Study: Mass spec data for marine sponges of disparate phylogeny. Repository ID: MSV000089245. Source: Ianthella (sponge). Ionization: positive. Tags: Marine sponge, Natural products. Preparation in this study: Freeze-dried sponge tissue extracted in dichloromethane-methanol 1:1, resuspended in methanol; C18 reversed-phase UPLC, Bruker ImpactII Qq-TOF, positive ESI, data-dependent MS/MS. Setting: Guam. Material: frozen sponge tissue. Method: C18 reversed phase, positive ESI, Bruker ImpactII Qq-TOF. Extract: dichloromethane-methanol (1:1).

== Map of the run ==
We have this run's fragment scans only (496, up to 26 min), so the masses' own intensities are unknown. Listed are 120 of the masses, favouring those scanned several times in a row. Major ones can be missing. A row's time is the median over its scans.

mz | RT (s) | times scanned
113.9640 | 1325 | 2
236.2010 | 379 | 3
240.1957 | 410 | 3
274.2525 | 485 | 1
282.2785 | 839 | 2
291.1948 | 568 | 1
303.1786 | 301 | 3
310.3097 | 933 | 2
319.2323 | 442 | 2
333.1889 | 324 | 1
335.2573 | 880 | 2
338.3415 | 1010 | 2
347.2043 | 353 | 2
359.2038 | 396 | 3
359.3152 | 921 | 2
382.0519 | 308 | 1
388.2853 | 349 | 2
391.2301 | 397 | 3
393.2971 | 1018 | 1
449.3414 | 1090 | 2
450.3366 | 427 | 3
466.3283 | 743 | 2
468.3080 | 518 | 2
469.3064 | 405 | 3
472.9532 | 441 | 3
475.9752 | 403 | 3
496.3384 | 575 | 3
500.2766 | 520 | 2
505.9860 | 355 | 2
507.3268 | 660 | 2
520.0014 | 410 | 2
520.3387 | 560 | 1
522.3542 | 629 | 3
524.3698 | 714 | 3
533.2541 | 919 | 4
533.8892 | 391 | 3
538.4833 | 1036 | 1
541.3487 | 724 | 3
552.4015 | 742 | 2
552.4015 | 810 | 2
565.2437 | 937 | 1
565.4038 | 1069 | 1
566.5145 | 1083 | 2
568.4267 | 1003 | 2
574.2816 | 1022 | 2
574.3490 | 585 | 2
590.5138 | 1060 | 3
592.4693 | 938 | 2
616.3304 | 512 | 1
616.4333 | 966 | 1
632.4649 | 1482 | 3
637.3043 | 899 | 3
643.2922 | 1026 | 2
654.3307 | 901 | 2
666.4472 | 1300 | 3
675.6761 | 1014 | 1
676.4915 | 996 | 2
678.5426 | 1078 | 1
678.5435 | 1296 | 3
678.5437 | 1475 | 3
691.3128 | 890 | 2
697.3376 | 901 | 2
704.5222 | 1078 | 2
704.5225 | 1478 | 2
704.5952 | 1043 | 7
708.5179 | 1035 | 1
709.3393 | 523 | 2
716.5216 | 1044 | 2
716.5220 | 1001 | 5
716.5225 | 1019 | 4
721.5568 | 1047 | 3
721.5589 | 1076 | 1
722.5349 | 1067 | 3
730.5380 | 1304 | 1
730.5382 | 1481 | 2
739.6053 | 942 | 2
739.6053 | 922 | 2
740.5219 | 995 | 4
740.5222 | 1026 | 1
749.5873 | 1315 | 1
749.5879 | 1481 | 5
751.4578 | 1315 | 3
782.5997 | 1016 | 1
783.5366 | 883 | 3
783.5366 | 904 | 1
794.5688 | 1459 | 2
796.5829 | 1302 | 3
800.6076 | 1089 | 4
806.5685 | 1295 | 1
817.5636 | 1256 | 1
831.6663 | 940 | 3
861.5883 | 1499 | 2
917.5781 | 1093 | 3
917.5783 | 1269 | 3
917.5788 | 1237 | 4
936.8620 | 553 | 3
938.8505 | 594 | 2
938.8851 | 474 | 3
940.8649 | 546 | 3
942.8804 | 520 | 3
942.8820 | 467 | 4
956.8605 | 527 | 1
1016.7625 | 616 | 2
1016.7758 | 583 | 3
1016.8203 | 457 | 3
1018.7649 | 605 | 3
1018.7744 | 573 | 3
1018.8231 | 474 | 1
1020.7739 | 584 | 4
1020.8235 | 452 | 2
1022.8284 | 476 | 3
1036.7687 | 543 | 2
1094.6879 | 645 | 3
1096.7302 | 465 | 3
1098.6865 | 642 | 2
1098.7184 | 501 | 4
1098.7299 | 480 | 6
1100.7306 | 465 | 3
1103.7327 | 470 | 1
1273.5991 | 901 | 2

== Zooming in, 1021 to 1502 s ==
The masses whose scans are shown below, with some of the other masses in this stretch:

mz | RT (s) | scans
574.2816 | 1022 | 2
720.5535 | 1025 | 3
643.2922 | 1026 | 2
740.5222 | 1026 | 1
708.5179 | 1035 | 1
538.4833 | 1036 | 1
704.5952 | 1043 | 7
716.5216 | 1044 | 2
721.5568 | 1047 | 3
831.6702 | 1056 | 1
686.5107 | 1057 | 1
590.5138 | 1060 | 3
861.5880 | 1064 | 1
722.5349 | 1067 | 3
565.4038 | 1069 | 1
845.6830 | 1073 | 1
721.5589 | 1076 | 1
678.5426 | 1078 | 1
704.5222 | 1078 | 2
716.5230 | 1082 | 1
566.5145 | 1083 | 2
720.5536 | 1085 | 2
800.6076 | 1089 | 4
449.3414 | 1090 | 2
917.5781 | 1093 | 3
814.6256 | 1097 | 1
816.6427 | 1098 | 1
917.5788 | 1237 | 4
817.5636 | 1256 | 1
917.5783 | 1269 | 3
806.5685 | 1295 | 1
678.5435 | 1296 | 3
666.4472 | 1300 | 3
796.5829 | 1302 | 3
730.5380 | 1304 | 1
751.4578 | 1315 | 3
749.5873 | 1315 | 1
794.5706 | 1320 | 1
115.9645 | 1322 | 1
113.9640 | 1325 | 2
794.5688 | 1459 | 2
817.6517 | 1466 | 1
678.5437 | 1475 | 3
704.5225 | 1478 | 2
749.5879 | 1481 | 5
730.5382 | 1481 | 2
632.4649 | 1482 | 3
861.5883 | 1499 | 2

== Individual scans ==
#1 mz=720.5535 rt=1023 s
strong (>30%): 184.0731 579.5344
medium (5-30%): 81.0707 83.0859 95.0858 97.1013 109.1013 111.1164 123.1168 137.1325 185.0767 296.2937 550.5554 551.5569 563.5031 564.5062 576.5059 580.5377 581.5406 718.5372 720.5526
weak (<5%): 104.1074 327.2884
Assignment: Composition C39H79NO8P+; not identified further. (p = 1.00). Likely class: Glycerophospholipids.
Annotated peaks:
- 81.0707: C6H9+
- 83.0859: C6H11+
- 95.0858: C7H11+
- 97.1013: C7H13+
- 104.1074: C5H14NO+
- 109.1013: C8H13+
- 111.1164: C8H15+
- 123.1168: C9H15+
- 137.1325: C10H17+
- 184.0731: C5H15NO4P+
- 296.2937: C19H38NO+
- 327.2884: C20H39O3+
- 550.5554: C36H72NO2+
- 563.5031: C36H67O4+
- 579.5344: C37H71O4+
- 720.5526: precursor

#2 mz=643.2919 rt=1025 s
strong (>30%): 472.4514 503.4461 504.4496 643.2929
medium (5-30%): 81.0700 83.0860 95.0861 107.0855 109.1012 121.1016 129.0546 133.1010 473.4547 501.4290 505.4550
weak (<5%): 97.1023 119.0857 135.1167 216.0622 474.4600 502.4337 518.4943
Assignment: Small ions: 133.1010 C10H13+, 129.0546 C6H9O3+, 121.1016 C9H13+, 109.1012 C8H13+, 107.0855 C8H11+, 95.0861 C7H11+, 83.0860 C6H11+, 81.0700 C6H9+.

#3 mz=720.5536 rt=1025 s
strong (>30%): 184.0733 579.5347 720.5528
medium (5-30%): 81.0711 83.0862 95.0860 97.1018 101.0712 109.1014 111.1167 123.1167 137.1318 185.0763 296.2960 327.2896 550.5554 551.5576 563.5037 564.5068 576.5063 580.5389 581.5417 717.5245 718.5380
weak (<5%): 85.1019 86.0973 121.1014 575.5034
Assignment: Composition C39H79NO8P+; not identified further. (p = 1.00). Likely class: Glycerophospholipids.
Annotated peaks:
- 83.0862: C6H11+
- 85.1019: C6H13+
- 86.0973: C5H12N+
- 95.0860: C7H11+
- 97.1018: C7H13+
- 109.1014: C8H13+
- 111.1167: C8H15+
- 121.1014: C9H13+
- 123.1167: C9H15+
- 137.1318: C10H17+
- 184.0733: C5H15NO4P+
- 296.2960: C19H38NO+
- 327.2896: C20H39O3+
- 550.5554: C36H72NO2+
- 563.5037: C36H67O4+
- 575.5034: C37H67O4+
- 579.5347: C37H71O4+
- 720.5528: precursor

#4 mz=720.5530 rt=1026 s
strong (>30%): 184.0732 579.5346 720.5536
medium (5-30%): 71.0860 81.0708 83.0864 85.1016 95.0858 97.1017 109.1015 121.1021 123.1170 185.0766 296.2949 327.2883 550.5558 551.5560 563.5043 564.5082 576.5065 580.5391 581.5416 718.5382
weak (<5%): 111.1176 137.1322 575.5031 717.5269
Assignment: Composition C39H79NO8P+; not identified further. (p = 1.00). Likely class: Glycerophospholipids.
Annotated peaks:
- 71.0860: C5H11+
- 81.0708: C6H9+
- 83.0864: C6H11+
- 85.1016: C6H13+
- 95.0858: C7H11+
- 97.1017: C7H13+
- 109.1015: C8H13+
- 111.1176: C8H15+
- 121.1021: C9H13+
- 123.1170: C9H15+
- 137.1322: C10H17+
- 184.0732: C5H15NO4P+
- 296.2949: C19H38NO+
- 327.2883: C20H39O3+
- 550.5558: C36H72NO2+
- 563.5043: C36H67O4+
- 575.5031: C37H67O4+
- 579.5346: C37H71O4+
- 720.5536: precursor

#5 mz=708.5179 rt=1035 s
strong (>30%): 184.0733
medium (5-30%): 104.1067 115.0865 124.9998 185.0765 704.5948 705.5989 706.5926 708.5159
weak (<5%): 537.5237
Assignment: Best ion formula, uncertain: C37H75NO9P+. (p = 0.77). Likely class: Glycerophospholipids.
Annotated peaks:
- 104.1067: C5H14NO+
- 124.9998: C2H6O4P+
- 184.0733: C5H15NO4P+
- 537.5237: C35H69O3+
- 708.5159: precursor
Possible structures for C37H75NO9P [M]+ (probability):
- CCCCCCCCCCCCCCCC(=O)OCC(COP(=O)(O)OCC[N+](C)(C)C)OC(=O)CCCCCCCCCCCOC (0.09)
- not listed (0.91)

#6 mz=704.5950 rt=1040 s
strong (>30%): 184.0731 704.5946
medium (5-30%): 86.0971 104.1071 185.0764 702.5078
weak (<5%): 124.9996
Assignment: Small ions: 104.1071 C5H14NO+, 86.0971 C5H12N+.

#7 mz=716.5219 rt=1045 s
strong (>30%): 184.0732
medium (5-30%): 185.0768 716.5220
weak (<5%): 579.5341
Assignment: Composition C39H75NO8P+; not identified further. (p = 0.98). Likely class: Glycerophospholipids.
Annotated peaks:
- 184.0732: C5H15NO4P+
- 579.5341: C37H71O4+
- 716.5220: precursor

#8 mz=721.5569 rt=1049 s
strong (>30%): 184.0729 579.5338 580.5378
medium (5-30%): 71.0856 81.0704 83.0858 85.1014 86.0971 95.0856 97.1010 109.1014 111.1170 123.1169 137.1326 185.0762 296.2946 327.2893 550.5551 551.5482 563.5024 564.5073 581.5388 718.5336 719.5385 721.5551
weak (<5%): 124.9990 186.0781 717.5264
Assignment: Best ion formula, uncertain: C39H79NO8P+. What was isolated is the M+1 isotope of that ion. (p = 0.80)

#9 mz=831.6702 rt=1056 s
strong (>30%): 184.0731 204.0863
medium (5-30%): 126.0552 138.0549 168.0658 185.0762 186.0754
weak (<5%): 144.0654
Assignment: Small ions: 168.0658 C8H10NO3+, 138.0549 C7H8NO2+, 126.0552 C6H8NO2+.

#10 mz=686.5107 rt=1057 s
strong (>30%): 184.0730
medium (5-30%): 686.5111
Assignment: Tentatively the lipid PC 30:1 (C38H74NO8P, [M+H-H2O]+). Another ion of the same compound would help confirm this. (p = 0.53).
Annotated peaks:
- 184.0730: C5H15NO4P+
- 686.5111: precursor

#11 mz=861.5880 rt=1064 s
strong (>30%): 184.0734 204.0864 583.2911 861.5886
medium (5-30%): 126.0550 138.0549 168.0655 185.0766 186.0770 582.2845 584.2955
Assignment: Small ions: 168.0655 C8H10NO3+, 138.0549 C7H8NO2+, 126.0550 C6H8NO2+.

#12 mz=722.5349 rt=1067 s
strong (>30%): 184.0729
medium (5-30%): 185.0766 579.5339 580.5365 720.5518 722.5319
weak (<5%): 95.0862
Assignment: Tentatively the lipid PS O-32:0 (C38H76NO9P, [M+H]+). A better scan would help confirm this. (p = 0.54).
Annotated peaks:
- 95.0862: C7H11+
- 184.0729: C5H15NO4P+
- 579.5339: C37H71O4+
- 722.5319: precursor

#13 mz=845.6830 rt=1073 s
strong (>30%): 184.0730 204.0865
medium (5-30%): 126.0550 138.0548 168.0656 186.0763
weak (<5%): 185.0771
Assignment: Small ions: 168.0656 C8H10NO3+, 138.0548 C7H8NO2+, 126.0550 C6H8NO2+.

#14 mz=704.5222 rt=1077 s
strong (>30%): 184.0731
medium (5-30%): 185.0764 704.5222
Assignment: Lipid: PC 30:1 (C38H74NO8P, [M+H]+). Sum composition; the individual chains are not resolved.
Annotated peaks:
- 184.0731: C5H15NO4P+
- 704.5222: precursor

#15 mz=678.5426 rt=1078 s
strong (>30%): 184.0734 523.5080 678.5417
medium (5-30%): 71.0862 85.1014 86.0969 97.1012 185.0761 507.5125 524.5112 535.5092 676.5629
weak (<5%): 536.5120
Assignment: Lipid: PC O-29:0 (C37H76NO7P, [M+H]+).
Annotated peaks:
- 71.0862: C5H11+
- 85.1014: C6H13+
- 86.0969: C5H12N+
- 97.1012: C7H13+
- 184.0734: C5H15NO4P+
- 507.5125: C34H67O2+
- 523.5080: C34H67O3+
- 535.5092: C35H67O3+
- 678.5417: precursor

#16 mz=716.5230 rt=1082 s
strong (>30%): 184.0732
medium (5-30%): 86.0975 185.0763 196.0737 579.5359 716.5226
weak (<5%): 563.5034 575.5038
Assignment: Composition C39H75NO8P+; not identified further. (p = 0.98). Likely class: Glycerophospholipids.
Annotated peaks:
- 184.0732: C5H15NO4P+
- 196.0737: C6H15NO4P+
- 563.5034: C36H67O4+
- 575.5038: C37H67O4+
- 579.5359: C37H71O4+
- 716.5226: precursor

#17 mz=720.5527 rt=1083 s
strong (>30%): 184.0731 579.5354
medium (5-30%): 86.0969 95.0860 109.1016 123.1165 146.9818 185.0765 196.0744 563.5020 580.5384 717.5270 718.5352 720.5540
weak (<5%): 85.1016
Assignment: Composition C39H79NO8P+; not identified further. (p = 0.99). Likely class: Glycerophospholipids.
Annotated peaks:
- 85.1016: C6H13+
- 86.0969: C5H12N+
- 95.0860: C7H11+
- 109.1016: C8H13+
- 123.1165: C9H15+
- 184.0731: C5H15NO4P+
- 563.5020: C36H67O4+
- 579.5354: C37H71O4+
- 720.5540: precursor

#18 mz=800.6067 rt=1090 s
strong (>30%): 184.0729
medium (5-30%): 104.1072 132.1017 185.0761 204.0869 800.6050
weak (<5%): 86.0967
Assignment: Small ions: 132.1017 C6H14NO2+, 104.1072 C5H14NO+.

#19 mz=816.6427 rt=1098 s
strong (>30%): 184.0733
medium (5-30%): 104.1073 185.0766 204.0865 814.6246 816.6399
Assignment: Lipid: PC 38:1 (C46H90NO8P, [M+H]+). Sum composition; the individual chains are not resolved.
Annotated peaks:
- 104.1073: C5H14NO+
- 184.0733: C5H15NO4P+
- 204.0865: C8H14NO5+
- 816.6399: precursor

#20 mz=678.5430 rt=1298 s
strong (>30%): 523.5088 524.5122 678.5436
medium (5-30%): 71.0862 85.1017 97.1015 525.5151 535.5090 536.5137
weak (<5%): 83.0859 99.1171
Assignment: Small ions: 97.1015 C7H13+, 85.1017 C6H13+, 71.0862 C5H11+.

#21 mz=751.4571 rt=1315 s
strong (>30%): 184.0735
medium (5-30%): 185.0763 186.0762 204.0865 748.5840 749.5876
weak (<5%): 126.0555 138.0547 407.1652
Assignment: Formula candidates: C40H69N2O7P2+, score 0.26.

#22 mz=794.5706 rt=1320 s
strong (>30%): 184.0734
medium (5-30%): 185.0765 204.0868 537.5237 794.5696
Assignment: Best ion formula, uncertain: C45H81NO8P+. (p = 0.64).
Annotated peaks:
- 184.0734: C5H15NO4P+
- 204.0868: C8H14NO5+
- 537.5237: C35H69O3+
- 794.5696: precursor

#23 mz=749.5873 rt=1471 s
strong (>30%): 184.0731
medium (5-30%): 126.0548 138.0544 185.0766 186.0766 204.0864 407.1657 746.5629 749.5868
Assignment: Likely formula C41H82NO8P ([M+H]+, ion C41H83NO8P+). (p = 0.78) Likely class: Glycerophospholipids. What was isolated is the M+1 isotope of that ion.

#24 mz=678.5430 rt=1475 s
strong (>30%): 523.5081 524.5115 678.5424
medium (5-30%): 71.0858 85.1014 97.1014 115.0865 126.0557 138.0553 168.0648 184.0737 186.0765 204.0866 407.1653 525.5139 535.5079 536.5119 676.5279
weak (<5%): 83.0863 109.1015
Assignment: Small ions: 138.0553 C7H8NO2+, 115.0865 C5H11N2O+, 97.1014 C7H13+, 85.1014 C6H13+, 71.0858 C5H11+.

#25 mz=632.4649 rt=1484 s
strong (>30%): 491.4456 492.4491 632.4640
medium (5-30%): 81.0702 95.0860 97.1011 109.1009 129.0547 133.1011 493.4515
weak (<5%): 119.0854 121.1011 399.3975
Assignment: Composition C34H67NO7P+; not identified further. (p = 0.96). Likely class: Glycerophospholipids.
Annotated peaks:
- 81.0702: C6H9+
- 95.0860: C7H11+
- 97.1011: C7H13+
- 109.1009: C8H13+
- 119.0854: C9H11+
- 121.1011: C9H13+
- 129.0547: C6H9O3+
- 133.1011: C10H13+
- 399.3975: C29H51+
- 491.4456: C32H59O3+
- 632.4640: precursor

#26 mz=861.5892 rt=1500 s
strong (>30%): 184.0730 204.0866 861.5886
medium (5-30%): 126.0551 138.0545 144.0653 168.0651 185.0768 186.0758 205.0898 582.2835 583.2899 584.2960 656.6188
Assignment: Small ions: 144.0653 C6H10NO3+, 126.0551 C6H8NO2+.

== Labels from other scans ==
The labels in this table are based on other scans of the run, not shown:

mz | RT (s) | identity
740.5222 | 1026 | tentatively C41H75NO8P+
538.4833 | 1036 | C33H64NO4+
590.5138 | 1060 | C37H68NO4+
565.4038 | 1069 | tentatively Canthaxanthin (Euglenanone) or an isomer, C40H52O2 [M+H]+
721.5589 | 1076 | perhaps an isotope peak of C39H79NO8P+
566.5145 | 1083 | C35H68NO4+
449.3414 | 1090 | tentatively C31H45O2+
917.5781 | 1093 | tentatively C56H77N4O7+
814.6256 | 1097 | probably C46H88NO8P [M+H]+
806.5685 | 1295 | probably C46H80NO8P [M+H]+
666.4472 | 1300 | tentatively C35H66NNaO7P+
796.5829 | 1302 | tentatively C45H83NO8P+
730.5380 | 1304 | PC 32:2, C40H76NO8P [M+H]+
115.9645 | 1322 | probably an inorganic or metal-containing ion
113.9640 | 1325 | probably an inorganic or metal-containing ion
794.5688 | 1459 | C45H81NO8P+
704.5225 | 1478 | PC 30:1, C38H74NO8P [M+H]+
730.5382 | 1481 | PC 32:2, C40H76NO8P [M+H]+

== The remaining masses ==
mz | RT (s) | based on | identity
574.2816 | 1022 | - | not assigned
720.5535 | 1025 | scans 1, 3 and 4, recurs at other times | C39H79NO8P+ (perhaps background, or a peak's tail)
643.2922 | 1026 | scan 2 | not assigned
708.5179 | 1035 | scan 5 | tentatively C37H75NO9P+
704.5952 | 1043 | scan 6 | not assigned
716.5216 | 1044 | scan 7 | C39H75NO8P+
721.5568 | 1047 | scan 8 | perhaps an isotope peak of C39H79NO8P+
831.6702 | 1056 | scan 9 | not assigned
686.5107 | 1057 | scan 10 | tentatively PC 30:1, C38H74NO8P [M+H-H2O]+
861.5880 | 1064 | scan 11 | not assigned
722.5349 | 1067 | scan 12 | tentatively PS O-32:0, C38H76NO9P [M+H]+
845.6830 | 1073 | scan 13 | not assigned
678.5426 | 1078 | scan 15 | PC O-29:0, C37H76NO7P [M+H]+
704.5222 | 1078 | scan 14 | PC 30:1, C38H74NO8P [M+H]+
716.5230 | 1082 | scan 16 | C39H75NO8P+
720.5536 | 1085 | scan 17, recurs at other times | C39H79NO8P+ (perhaps background, or a peak's tail)
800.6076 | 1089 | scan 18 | not assigned
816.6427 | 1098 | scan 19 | PC 38:1, C46H90NO8P [M+H]+
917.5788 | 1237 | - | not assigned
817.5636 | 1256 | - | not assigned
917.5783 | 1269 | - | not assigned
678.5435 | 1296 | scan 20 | not assigned
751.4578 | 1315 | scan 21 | not assigned
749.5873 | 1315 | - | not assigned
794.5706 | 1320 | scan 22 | tentatively C45H81NO8P+
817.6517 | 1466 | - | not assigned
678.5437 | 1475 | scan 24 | not assigned
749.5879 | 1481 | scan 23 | perhaps an isotope peak of C41H83NO8P+
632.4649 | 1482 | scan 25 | C34H67NO7P+
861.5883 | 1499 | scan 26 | not assigned